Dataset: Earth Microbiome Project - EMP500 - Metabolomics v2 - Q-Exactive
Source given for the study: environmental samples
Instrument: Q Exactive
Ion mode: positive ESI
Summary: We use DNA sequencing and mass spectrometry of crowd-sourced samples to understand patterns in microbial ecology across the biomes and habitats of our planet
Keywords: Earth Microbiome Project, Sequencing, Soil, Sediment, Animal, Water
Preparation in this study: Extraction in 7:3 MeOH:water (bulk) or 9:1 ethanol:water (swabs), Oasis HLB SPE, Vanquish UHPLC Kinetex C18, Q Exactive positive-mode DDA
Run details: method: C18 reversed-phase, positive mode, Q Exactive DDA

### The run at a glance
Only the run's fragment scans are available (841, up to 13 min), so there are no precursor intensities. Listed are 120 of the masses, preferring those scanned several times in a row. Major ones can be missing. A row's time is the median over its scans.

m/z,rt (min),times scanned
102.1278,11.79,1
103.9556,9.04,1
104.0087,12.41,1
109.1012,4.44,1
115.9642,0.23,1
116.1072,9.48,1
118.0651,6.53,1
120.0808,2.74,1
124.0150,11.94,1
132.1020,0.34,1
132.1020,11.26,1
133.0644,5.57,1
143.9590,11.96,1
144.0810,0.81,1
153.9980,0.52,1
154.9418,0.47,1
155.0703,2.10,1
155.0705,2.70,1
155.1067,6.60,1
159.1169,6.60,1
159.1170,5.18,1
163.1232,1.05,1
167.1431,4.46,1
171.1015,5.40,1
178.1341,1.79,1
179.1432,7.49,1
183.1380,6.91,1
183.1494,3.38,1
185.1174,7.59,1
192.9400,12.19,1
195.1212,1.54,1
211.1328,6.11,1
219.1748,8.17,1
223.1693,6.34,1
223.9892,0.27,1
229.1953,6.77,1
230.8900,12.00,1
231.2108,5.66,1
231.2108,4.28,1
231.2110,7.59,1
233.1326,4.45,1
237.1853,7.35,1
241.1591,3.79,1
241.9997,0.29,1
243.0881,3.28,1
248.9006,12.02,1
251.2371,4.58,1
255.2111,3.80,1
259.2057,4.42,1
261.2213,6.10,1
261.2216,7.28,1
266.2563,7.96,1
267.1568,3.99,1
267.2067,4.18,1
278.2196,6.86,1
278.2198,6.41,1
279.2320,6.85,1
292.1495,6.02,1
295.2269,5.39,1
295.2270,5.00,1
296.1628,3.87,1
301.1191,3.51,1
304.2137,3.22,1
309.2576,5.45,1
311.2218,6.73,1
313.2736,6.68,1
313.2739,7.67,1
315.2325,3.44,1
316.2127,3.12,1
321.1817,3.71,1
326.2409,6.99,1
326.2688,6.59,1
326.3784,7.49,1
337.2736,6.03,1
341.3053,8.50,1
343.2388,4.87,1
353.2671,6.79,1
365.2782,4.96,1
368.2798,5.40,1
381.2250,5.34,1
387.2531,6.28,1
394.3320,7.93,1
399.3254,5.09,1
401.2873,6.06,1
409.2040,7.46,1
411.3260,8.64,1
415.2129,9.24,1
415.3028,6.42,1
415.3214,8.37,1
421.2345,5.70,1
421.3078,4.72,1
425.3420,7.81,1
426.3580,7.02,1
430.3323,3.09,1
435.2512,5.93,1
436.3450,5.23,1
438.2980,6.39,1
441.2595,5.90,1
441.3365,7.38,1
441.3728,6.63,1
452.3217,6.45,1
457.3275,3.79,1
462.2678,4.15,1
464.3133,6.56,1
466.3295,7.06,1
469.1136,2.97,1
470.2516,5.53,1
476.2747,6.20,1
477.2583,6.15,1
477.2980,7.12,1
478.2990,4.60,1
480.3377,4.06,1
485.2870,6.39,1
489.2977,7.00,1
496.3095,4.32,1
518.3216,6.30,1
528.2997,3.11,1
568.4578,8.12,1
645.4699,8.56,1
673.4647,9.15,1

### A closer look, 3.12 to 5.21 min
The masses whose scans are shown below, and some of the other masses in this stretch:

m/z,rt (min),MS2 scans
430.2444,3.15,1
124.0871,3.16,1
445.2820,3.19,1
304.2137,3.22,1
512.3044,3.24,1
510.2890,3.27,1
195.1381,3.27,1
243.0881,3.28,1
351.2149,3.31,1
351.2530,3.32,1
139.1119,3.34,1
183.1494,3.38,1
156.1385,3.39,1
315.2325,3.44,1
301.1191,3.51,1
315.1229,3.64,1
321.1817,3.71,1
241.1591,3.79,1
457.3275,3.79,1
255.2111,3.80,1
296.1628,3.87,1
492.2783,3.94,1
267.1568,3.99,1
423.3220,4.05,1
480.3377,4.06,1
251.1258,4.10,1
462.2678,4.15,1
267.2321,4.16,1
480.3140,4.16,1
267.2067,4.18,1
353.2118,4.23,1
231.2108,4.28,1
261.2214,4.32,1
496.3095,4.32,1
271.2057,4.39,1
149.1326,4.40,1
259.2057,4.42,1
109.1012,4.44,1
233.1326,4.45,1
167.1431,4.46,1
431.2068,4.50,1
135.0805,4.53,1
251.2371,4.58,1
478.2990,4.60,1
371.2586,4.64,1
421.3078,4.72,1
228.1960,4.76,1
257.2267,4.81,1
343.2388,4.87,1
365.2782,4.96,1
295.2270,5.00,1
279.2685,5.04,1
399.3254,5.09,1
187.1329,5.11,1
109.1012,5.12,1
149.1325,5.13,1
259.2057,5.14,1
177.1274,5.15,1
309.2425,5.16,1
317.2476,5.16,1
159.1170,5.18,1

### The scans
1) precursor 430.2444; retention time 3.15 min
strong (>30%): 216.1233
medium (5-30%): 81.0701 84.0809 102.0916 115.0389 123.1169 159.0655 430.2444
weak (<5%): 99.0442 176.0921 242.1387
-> [M+H]+ of C21H35NO8, probably COC(=O)CCC(=O)OCCN1C(C)(C)CC(OC(=O)CCC(=O)OC)CC1(C)C.
Assigned peaks: 430.2444 C21H36NO8+ (precursor); 216.1233 C10H18NO4+; 159.0655 C7H11O4+ (*CCOC(=O)CCC(=O)OC); 123.1169 C9H15+; 115.0389 C5H7O3+ (*C(=O)CCC(=O)OC); 102.0916 C5H12NO+; 99.0442 C5H7O2+; 84.0809 C5H10N+ tetrahydropyridinium (piperidine type); 81.0701 C6H9+
Candidates for C21H35NO8 [M+H]+, with the chance of each: COC(=O)CCC(=O)OCCN1C(C)(C)CC(OC(=O)CCC(=O)OC)CC1(C)C: 0.78; none of these: 0.22

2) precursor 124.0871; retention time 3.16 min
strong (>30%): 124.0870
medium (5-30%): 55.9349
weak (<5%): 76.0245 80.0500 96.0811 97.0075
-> Ion C6H10N3+, likely [M+H]+ of C6H9N3; structure open.

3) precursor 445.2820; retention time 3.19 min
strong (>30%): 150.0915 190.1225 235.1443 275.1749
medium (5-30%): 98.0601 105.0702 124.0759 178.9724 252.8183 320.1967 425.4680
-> Fragments with one fitting formula: 150.0915 C9H12NO+, 124.0759 C7H10NO+, 105.0702 C8H9+, 98.0601 C5H8NO+. No formula scored well. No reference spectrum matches.

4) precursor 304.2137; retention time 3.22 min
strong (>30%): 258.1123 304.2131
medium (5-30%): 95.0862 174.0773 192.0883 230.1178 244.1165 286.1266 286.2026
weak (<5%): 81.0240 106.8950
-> Fragments with one fitting formula: 174.0773 C8H8N5+, 95.0862 C7H11+. No formula scored well. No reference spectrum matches.

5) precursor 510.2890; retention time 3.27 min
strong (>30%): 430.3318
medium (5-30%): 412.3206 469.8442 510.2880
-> Tentative composition C27H44NO6S+.
Assigned peaks: 510.2880 C27H44NO6S+ (precursor); 430.3318 C27H44NO3+ (SO3 lost); 412.3206 C27H42NO2+ (H2O4S lost)

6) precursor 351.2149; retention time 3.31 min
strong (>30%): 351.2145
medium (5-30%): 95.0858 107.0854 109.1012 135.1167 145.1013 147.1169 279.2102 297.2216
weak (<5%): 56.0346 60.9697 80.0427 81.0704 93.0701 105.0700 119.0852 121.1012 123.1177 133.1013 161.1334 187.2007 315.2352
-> Tentative composition C18H32NaO5+. A better scan would help confirm this.
Assigned peaks: 351.2145 C18H32NaO5+ (precursor); 161.1334 C12H17+; 147.1169 C11H15+; 145.1013 C11H13+; 135.1167 C10H15+; 133.1013 C10H13+; 123.1177 C9H15+; 119.0852 C9H11+; 109.1012 C8H13+; 107.0854 C8H11+; 105.0700 C8H9+; 95.0858 C7H11+; 93.0701 C7H9+; 81.0704 C6H9+

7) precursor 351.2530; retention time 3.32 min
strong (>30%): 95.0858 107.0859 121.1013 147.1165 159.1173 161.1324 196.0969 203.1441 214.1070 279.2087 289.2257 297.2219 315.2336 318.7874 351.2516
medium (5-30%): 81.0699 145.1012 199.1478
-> Ion C21H35O4+, likely [M+H]+ of C21H34O4; structure open.
Assigned peaks: 351.2516 C21H35O4+ (precursor); 297.2219 C21H29O+ (3 H2O lost); 203.1441 C14H19O+; 161.1324 C12H17+; 159.1173 C12H15+; 147.1165 C11H15+; 145.1012 C11H13+; 107.0859 C8H11+; 95.0858 C7H11+; 81.0699 C6H9+
Candidates for C21H34O4 [M+H]+, with the chance of each: Tetrahydrocorticosterone, CC12CC(O)C3C(CCC4CC(O)CCC43C)C1CCC2C(=O)CO: 0.32; Pregnanetriolone, CC(O)C1(O)CCC2C3CCC4CC(O)CCC4(C)C3C(=O)CC21C: 0.13; Tetrahydrodeoxycortisol, CC12CCC(O)CC1CCC1C2CCC2(C)C1CCC2(O)C(=O)CO: 0.08; 3,16,17-trihydroxy-17-acetyl-androstane, CC(=O)C1(O)C(O)CC2C3CCC4CC(O)CCC4(C)C3CCC21C: 0.05; CC12CCC3C(CC(O)C4CC(O)CCC43C)C1CCC2C(=O)CO: 0.05; none of these: 0.37

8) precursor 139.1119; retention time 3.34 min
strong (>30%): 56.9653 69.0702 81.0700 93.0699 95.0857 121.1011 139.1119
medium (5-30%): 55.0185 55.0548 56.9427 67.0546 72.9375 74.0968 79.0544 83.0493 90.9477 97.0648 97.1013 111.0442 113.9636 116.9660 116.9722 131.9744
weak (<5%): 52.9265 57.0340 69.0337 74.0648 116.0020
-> Composition C9H15O+; not identified further.
Assigned peaks: 139.1119 C9H15O+ (precursor); 97.1013 C7H13+ (C2H2O lost); 97.0648 C6H9O+ (C3H6 lost); 95.0857 C7H11+ (C2H4O lost); 93.0699 C7H9+ (C2H6O lost); 83.0493 C5H7O+ (C4H8 lost); 81.0700 C6H9+ (C3H6O lost); 79.0544 C6H7+ (C3H8O lost); 69.0702 C5H9+ (C4H6O lost); 69.0337 C4H5O+ (C5H10 lost); 67.0546 C5H7+ (C4H8O lost); 57.0340 C3H5O+ (C6H10 lost); 55.0548 C4H7+ (C5H8O lost); 55.0185 C3H3O+ (C6H12 lost)
Candidates, with the chance of each: Trans,cis-2,6-Nonadienal, CCC=CCCC=CC=O as [M+H]+: 0.10; 4-Hydroxynonenal, CCCCCC(O)C=CC=O as [M+H-H2O]+: 0.05; 2-prop-2-enylcyclohexan-1-one, C=CCC1CCCCC1=O as [M+H]+: 0.03; none of these: 0.82

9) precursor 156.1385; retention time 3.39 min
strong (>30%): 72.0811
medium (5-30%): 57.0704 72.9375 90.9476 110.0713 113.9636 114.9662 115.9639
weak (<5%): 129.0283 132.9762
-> Ion C9H18NO+, likely [M+H]+ of C9H17NO; structure open.
Assigned peaks: 72.0811 C4H10N+ (C5H8O lost); 57.0704 C4H9+ (C5H9NO lost)

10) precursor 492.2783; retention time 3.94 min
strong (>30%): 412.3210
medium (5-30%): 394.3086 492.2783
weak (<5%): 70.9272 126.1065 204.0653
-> Composition C27H42NO5S+; not identified further.
Assigned peaks: 492.2783 C27H42NO5S+ (precursor); 412.3210 C27H42NO2+ (SO3 lost); 204.0653 C11H10NO3+

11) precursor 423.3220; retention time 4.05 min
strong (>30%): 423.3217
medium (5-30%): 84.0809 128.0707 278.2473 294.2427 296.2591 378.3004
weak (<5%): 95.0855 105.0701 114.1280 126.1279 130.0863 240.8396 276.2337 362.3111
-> Tentative composition C24H43N2O4+.
Assigned peaks: 423.3217 C24H43N2O4+ (precursor); 378.3004 C23H40NO3+ (CH3NO lost); 296.2591 C18H34NO2+; 294.2427 C18H32NO2+; 278.2473 C18H32NO+; 130.0863 C6H12NO2+; 128.0707 C6H10NO2+; 126.1279 C8H16N+; 114.1280 C7H16N+; 105.0701 C8H9+; 95.0855 C7H11+; 84.0809 C5H10N+

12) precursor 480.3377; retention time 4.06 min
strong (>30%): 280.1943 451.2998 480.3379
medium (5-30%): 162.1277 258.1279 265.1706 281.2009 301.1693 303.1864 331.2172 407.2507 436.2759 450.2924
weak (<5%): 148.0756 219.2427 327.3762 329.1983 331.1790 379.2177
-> Ion C33H42N3+, likely [M+H]+ of C33H41N3; structure open.
Assigned peaks: 480.3379 C33H42N3+ (precursor); 451.2998 C31H37N3+•; 436.2759 C30H34N3+ (C3H8 lost); 379.2177 C27H27N2+; 331.2172 C23H27N2+; 303.1864 C21H23N2+; 301.1693 C21H21N2+; 281.2009 C19H25N2+; 280.1943 C19H24N2+•; 265.1706 C18H21N2+; 258.1279 C19H16N+; 162.1277 C11H16N+
Candidates for C33H41N3 [M+H]+, with the chance of each: CCNc1ccc(C(c2ccc(N(CC)CC)cc2)c2ccc(N(CC)CC)cc2)c2ccccc12 (in silico): 0.15; CCNc1cc(C(c2ccc(N(CC)CC)cc2)c2ccc(N(CC)CC)cc2)cc2ccccc12: 0.05; CCN(CC)c1ccc(C(c2ccc(N(CC)CC)cc2)c2ccc(N(C)C)c3ccccc23)cc1: 0.04; none of these: 0.76

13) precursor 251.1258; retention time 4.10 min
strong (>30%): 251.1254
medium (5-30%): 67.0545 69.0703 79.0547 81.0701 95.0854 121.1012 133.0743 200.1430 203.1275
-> Composition C12H20NaO4+; not identified further. This ion alone may not settle the call.
Assigned peaks: 251.1254 C12H20NaO4+ (precursor); 203.1275 C10H19O4+ (C2HNa lost); 95.0854 C7H11+; 81.0701 C6H9+; 79.0547 C6H7+; 69.0703 C5H9+; 67.0545 C5H7+

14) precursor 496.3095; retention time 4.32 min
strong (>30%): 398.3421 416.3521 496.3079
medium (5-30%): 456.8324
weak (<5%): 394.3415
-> Composition C27H46NO5S+; not identified further.
Assigned peaks: 496.3079 C27H46NO5S+ (precursor); 416.3521 C27H46NO2+ (SO3 lost); 398.3421 C27H44NO+ (H2O4S lost)
Candidates for C27H45NO5S [M+H]+, with the chance of each: CC(C)CCCC(C)C1CCC2C3CC(=NO)C4=CC(OS(=O)(=O)O)CCC4(C)C3CCC12C: 0.22; none of these: 0.78

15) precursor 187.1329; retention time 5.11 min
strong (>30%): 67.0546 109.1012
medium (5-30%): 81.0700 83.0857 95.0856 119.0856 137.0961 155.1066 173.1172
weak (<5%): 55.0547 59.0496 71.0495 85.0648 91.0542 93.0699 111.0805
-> Composition C10H19O3+; not identified further.
Assigned peaks: 173.1172 C9H17O3+ (CH2 lost); 155.1066 C9H15O2+ (CH4O lost); 137.0961 C9H13O+; 119.0856 C9H11+; 109.1012 C8H13+ (C2H6O3 lost); 95.0856 C7H11+ (C3H8O3 lost); 83.0857 C6H11+; 81.0700 C6H9+; 67.0546 C5H7+; 59.0496 C3H7O+

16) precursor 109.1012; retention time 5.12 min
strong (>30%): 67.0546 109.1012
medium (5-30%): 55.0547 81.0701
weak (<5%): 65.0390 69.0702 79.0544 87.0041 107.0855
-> Composition C8H13+; not identified further.
Assigned peaks: 109.1012 C8H13+ (precursor); 81.0701 C6H9+ (C2H4 lost); 67.0546 C5H7+ (C3H6 lost); 55.0547 C4H7+ (C4H6 lost)

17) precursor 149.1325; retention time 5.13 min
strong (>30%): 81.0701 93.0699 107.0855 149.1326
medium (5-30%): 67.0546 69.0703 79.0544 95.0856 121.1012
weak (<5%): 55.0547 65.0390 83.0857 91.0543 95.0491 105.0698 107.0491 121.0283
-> Composition C11H17+; not identified further.
Assigned peaks: 149.1326 C11H17+ (precursor); 107.0855 C8H11+ (C3H6 lost); 95.0856 C7H11+ (C4H6 lost); 93.0699 C7H9+ (C4H8 lost); 91.0543 C7H7+ (C4H10 lost); 83.0857 C6H11+ (C5H6 lost); 81.0701 C6H9+ (C5H8 lost); 79.0544 C6H7+ (C5H10 lost); 69.0703 C5H9+ (C6H8 lost); 67.0546 C5H7+ (C6H10 lost); 55.0547 C4H7+ (C7H10 lost)

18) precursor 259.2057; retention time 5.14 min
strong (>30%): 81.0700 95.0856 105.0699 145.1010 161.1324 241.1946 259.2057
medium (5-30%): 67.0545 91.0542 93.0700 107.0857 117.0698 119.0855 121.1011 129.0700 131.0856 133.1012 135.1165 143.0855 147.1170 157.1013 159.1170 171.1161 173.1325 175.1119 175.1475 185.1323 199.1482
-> Composition C18H27O+; not identified further.
Assigned peaks: 259.2057 C18H27O+ (precursor); 241.1946 C18H25+ (H2O lost); 199.1482 C15H19+ (C3H8O lost); 185.1323 C14H17+ (C4H10O lost); 175.1475 C13H19+ (C5H8O lost); 175.1119 C12H15O+ (C6H12 lost); 173.1325 C13H17+ (C5H10O lost); 171.1161 C13H15+ (C5H12O lost); 161.1324 C12H17+ (C6H10O lost); 159.1170 C12H15+; 157.1013 C12H13+; 147.1170 C11H15+; 145.1010 C11H13+; 143.0855 C11H11+; 135.1165 C10H15+; 133.1012 C10H13+; 131.0856 C10H11+; 129.0700 C10H9+; 119.0855 C9H11+; 117.0698 C9H9+; 107.0857 C8H11+; 105.0699 C8H9+; 95.0856 C7H11+; 93.0700 C7H9+; 91.0542 C7H7+; 81.0700 C6H9+; 67.0545 C5H7+

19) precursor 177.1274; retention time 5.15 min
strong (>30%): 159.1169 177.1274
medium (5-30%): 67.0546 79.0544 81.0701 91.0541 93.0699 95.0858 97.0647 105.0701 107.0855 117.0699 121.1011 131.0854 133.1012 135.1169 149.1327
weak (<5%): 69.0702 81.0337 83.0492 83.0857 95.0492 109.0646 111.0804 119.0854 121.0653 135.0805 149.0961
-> Composition C12H17O+; not identified further.
Assigned peaks: 177.1274 C12H17O+ (precursor); 159.1169 C12H15+ (H2O lost); 149.1327 C11H17+ (CO lost); 149.0961 C10H13O+ (C2H4 lost); 135.1169 C10H15+ (C2H2O lost); 135.0805 C9H11O+ (C3H6 lost); 133.1012 C10H13+ (C2H4O lost); 131.0854 C10H11+ (C2H6O lost); 121.0653 C8H9O+ (C4H8 lost); 119.0854 C9H11+ (C3H6O lost); 117.0699 C9H9+ (C3H8O lost); 111.0804 C7H11O+ (C5H6 lost); 109.0646 C7H9O+ (C5H8 lost); 107.0855 C8H11+ (C4H6O lost); 105.0701 C8H9+ (C4H8O lost); 97.0647 C6H9O+ (C6H8 lost); 95.0858 C7H11+ (C5H6O lost); 95.0492 C6H7O+ (C6H10 lost); 93.0699 C7H9+ (C5H8O lost); 91.0541 C7H7+ (C5H10O lost); 83.0857 C6H11+ (C6H6O lost); 83.0492 C5H7O+ (C7H10 lost); 81.0701 C6H9+ (C6H8O lost); 81.0337 C5H5O+ (C7H12 lost); 79.0544 C6H7+ (C6H10O lost); 69.0702 C5H9+; 67.0546 C5H7+

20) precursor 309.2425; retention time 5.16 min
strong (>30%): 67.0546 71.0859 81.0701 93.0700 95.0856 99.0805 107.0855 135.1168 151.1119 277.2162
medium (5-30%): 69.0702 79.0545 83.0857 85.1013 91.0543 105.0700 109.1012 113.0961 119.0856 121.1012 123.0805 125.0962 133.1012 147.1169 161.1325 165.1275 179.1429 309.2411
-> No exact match. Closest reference: FA 18:3;O ([M+H]+ 295.2268), shifted by +14.0157 (+CH2). That gives C19H32O3 ([M+H]+). Reads as one more CH2 (methylated form or homolog). Treat the relationship as a lead only.
Assigned peaks: 309.2411 C19H33O3+ (precursor); 277.2162 C18H29O2+ (CH4O lost); 179.1429 C12H19O+; 165.1275 C11H17O+; 161.1325 C12H17+; 151.1119 C10H15O+; 147.1169 C11H15+; 135.1168 C10H15+; 133.1012 C10H13+; 125.0962 C8H13O+; 123.0805 C8H11O+; 119.0856 C9H11+; 113.0961 C7H13O+; 109.1012 C8H13+; 107.0855 C8H11+; 105.0700 C8H9+; 99.0805 C6H11O+; 95.0856 C7H11+; 93.0700 C7H9+; 91.0543 C7H7+; 85.1013 C6H13+; 83.0857 C6H11+; 81.0701 C6H9+; 79.0545 C6H7+; 71.0859 C5H11+; 69.0702 C5H9+; 67.0546 C5H7+

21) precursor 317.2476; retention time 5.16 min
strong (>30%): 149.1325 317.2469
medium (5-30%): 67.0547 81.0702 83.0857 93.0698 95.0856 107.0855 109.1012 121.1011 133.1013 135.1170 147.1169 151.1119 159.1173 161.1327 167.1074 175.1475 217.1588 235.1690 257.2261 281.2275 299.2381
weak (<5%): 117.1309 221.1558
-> Composition C21H33O2+; not identified further.
Assigned peaks: 317.2469 C21H33O2+ (precursor); 299.2381 C21H31O+ (H2O lost); 281.2275 C21H29+ (2 H2O lost); 257.2261 C19H29+ (C2H4O2 lost); 235.1690 C15H23O2+ (C6H10 lost); 217.1588 C15H21O+; 175.1475 C13H19+; 167.1074 C10H15O2+; 161.1327 C12H17+; 159.1173 C12H15+; 151.1119 C10H15O+; 149.1325 C11H17+; 147.1169 C11H15+; 135.1170 C10H15+; 133.1013 C10H13+; 109.1012 C8H13+; 107.0855 C8H11+; 95.0856 C7H11+; 93.0698 C7H9+; 83.0857 C6H11+; 81.0702 C6H9+; 67.0547 C5H7+
Candidates for C21H32O2 [M+H]+, with the chance of each: CC(=O)C1=CCC2C3CCC4CC(O)CCC4(C)C3CCC12C: 0.23; CC(=O)C1CC(=O)C2C3CCC4CCCCC4(C)C3CCC12C: 0.03; none of these: 0.74

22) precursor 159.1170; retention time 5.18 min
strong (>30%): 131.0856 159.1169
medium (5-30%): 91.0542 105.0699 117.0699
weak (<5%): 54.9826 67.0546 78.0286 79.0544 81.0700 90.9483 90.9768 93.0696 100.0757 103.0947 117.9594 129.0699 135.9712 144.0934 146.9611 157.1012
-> Composition C12H15+; not identified further.
Assigned peaks: 159.1169 C12H15+ (precursor); 131.0856 C10H11+ (C2H4 lost); 129.0699 C10H9+ (C2H6 lost); 117.0699 C9H9+ (C3H6 lost); 105.0699 C8H9+ (C4H6 lost); 91.0542 C7H7+ (C5H8 lost); 81.0700 C6H9+ (C6H6 lost); 79.0544 C6H7+ (C6H8 lost)

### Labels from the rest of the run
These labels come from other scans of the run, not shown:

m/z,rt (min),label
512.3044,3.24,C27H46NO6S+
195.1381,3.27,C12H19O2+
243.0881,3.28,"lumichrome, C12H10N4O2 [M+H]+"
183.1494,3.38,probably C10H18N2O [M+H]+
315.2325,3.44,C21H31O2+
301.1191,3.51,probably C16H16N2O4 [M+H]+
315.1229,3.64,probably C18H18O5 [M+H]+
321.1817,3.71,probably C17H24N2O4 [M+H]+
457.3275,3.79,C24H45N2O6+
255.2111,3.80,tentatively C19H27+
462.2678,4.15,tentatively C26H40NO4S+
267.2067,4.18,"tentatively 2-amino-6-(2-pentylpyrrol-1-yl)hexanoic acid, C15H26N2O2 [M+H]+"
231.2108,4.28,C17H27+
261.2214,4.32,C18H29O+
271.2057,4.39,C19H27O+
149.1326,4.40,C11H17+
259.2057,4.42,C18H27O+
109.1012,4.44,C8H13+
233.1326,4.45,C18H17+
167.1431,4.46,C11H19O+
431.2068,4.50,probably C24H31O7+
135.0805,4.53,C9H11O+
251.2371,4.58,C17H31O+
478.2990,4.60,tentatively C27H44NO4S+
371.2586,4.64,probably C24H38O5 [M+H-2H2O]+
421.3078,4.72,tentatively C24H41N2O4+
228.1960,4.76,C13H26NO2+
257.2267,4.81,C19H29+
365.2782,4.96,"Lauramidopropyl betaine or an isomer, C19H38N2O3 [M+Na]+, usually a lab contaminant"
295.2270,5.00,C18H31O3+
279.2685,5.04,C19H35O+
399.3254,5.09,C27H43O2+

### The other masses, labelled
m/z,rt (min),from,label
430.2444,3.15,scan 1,"likely COC(=O)CCC(=O)OCCN1C(C)(C)CC(OC(=O)CCC(=O)OC)CC1(C)C, C21H35NO8 [M+H]+, usually a lab contaminant"
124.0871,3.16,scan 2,probably C6H9N3 [M+H]+
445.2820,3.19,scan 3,unknown
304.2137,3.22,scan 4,unknown
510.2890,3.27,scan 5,tentatively C27H44NO6S+
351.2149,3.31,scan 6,tentatively C18H32NaO5+
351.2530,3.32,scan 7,probably C21H34O4 [M+H]+
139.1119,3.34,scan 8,C9H15O+
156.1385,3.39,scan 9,probably C9H17NO [M+H]+
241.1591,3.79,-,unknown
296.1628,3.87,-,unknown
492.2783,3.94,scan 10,C27H42NO5S+
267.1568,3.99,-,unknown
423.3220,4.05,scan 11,tentatively C24H43N2O4+
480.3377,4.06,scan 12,probably C33H41N3 [M+H]+
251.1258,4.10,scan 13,probably C12H20NaO4+
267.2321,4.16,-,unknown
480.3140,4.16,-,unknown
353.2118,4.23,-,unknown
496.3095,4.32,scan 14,C27H46NO5S+
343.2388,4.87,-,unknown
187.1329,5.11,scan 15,C10H19O3+
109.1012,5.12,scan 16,C8H13+
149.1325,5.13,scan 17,C11H17+
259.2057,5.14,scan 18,C18H27O+
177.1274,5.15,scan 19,C12H17O+
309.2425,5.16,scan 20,probably C19H32O3 [M+H]+
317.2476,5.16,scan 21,C21H33O2+
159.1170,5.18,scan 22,C12H15+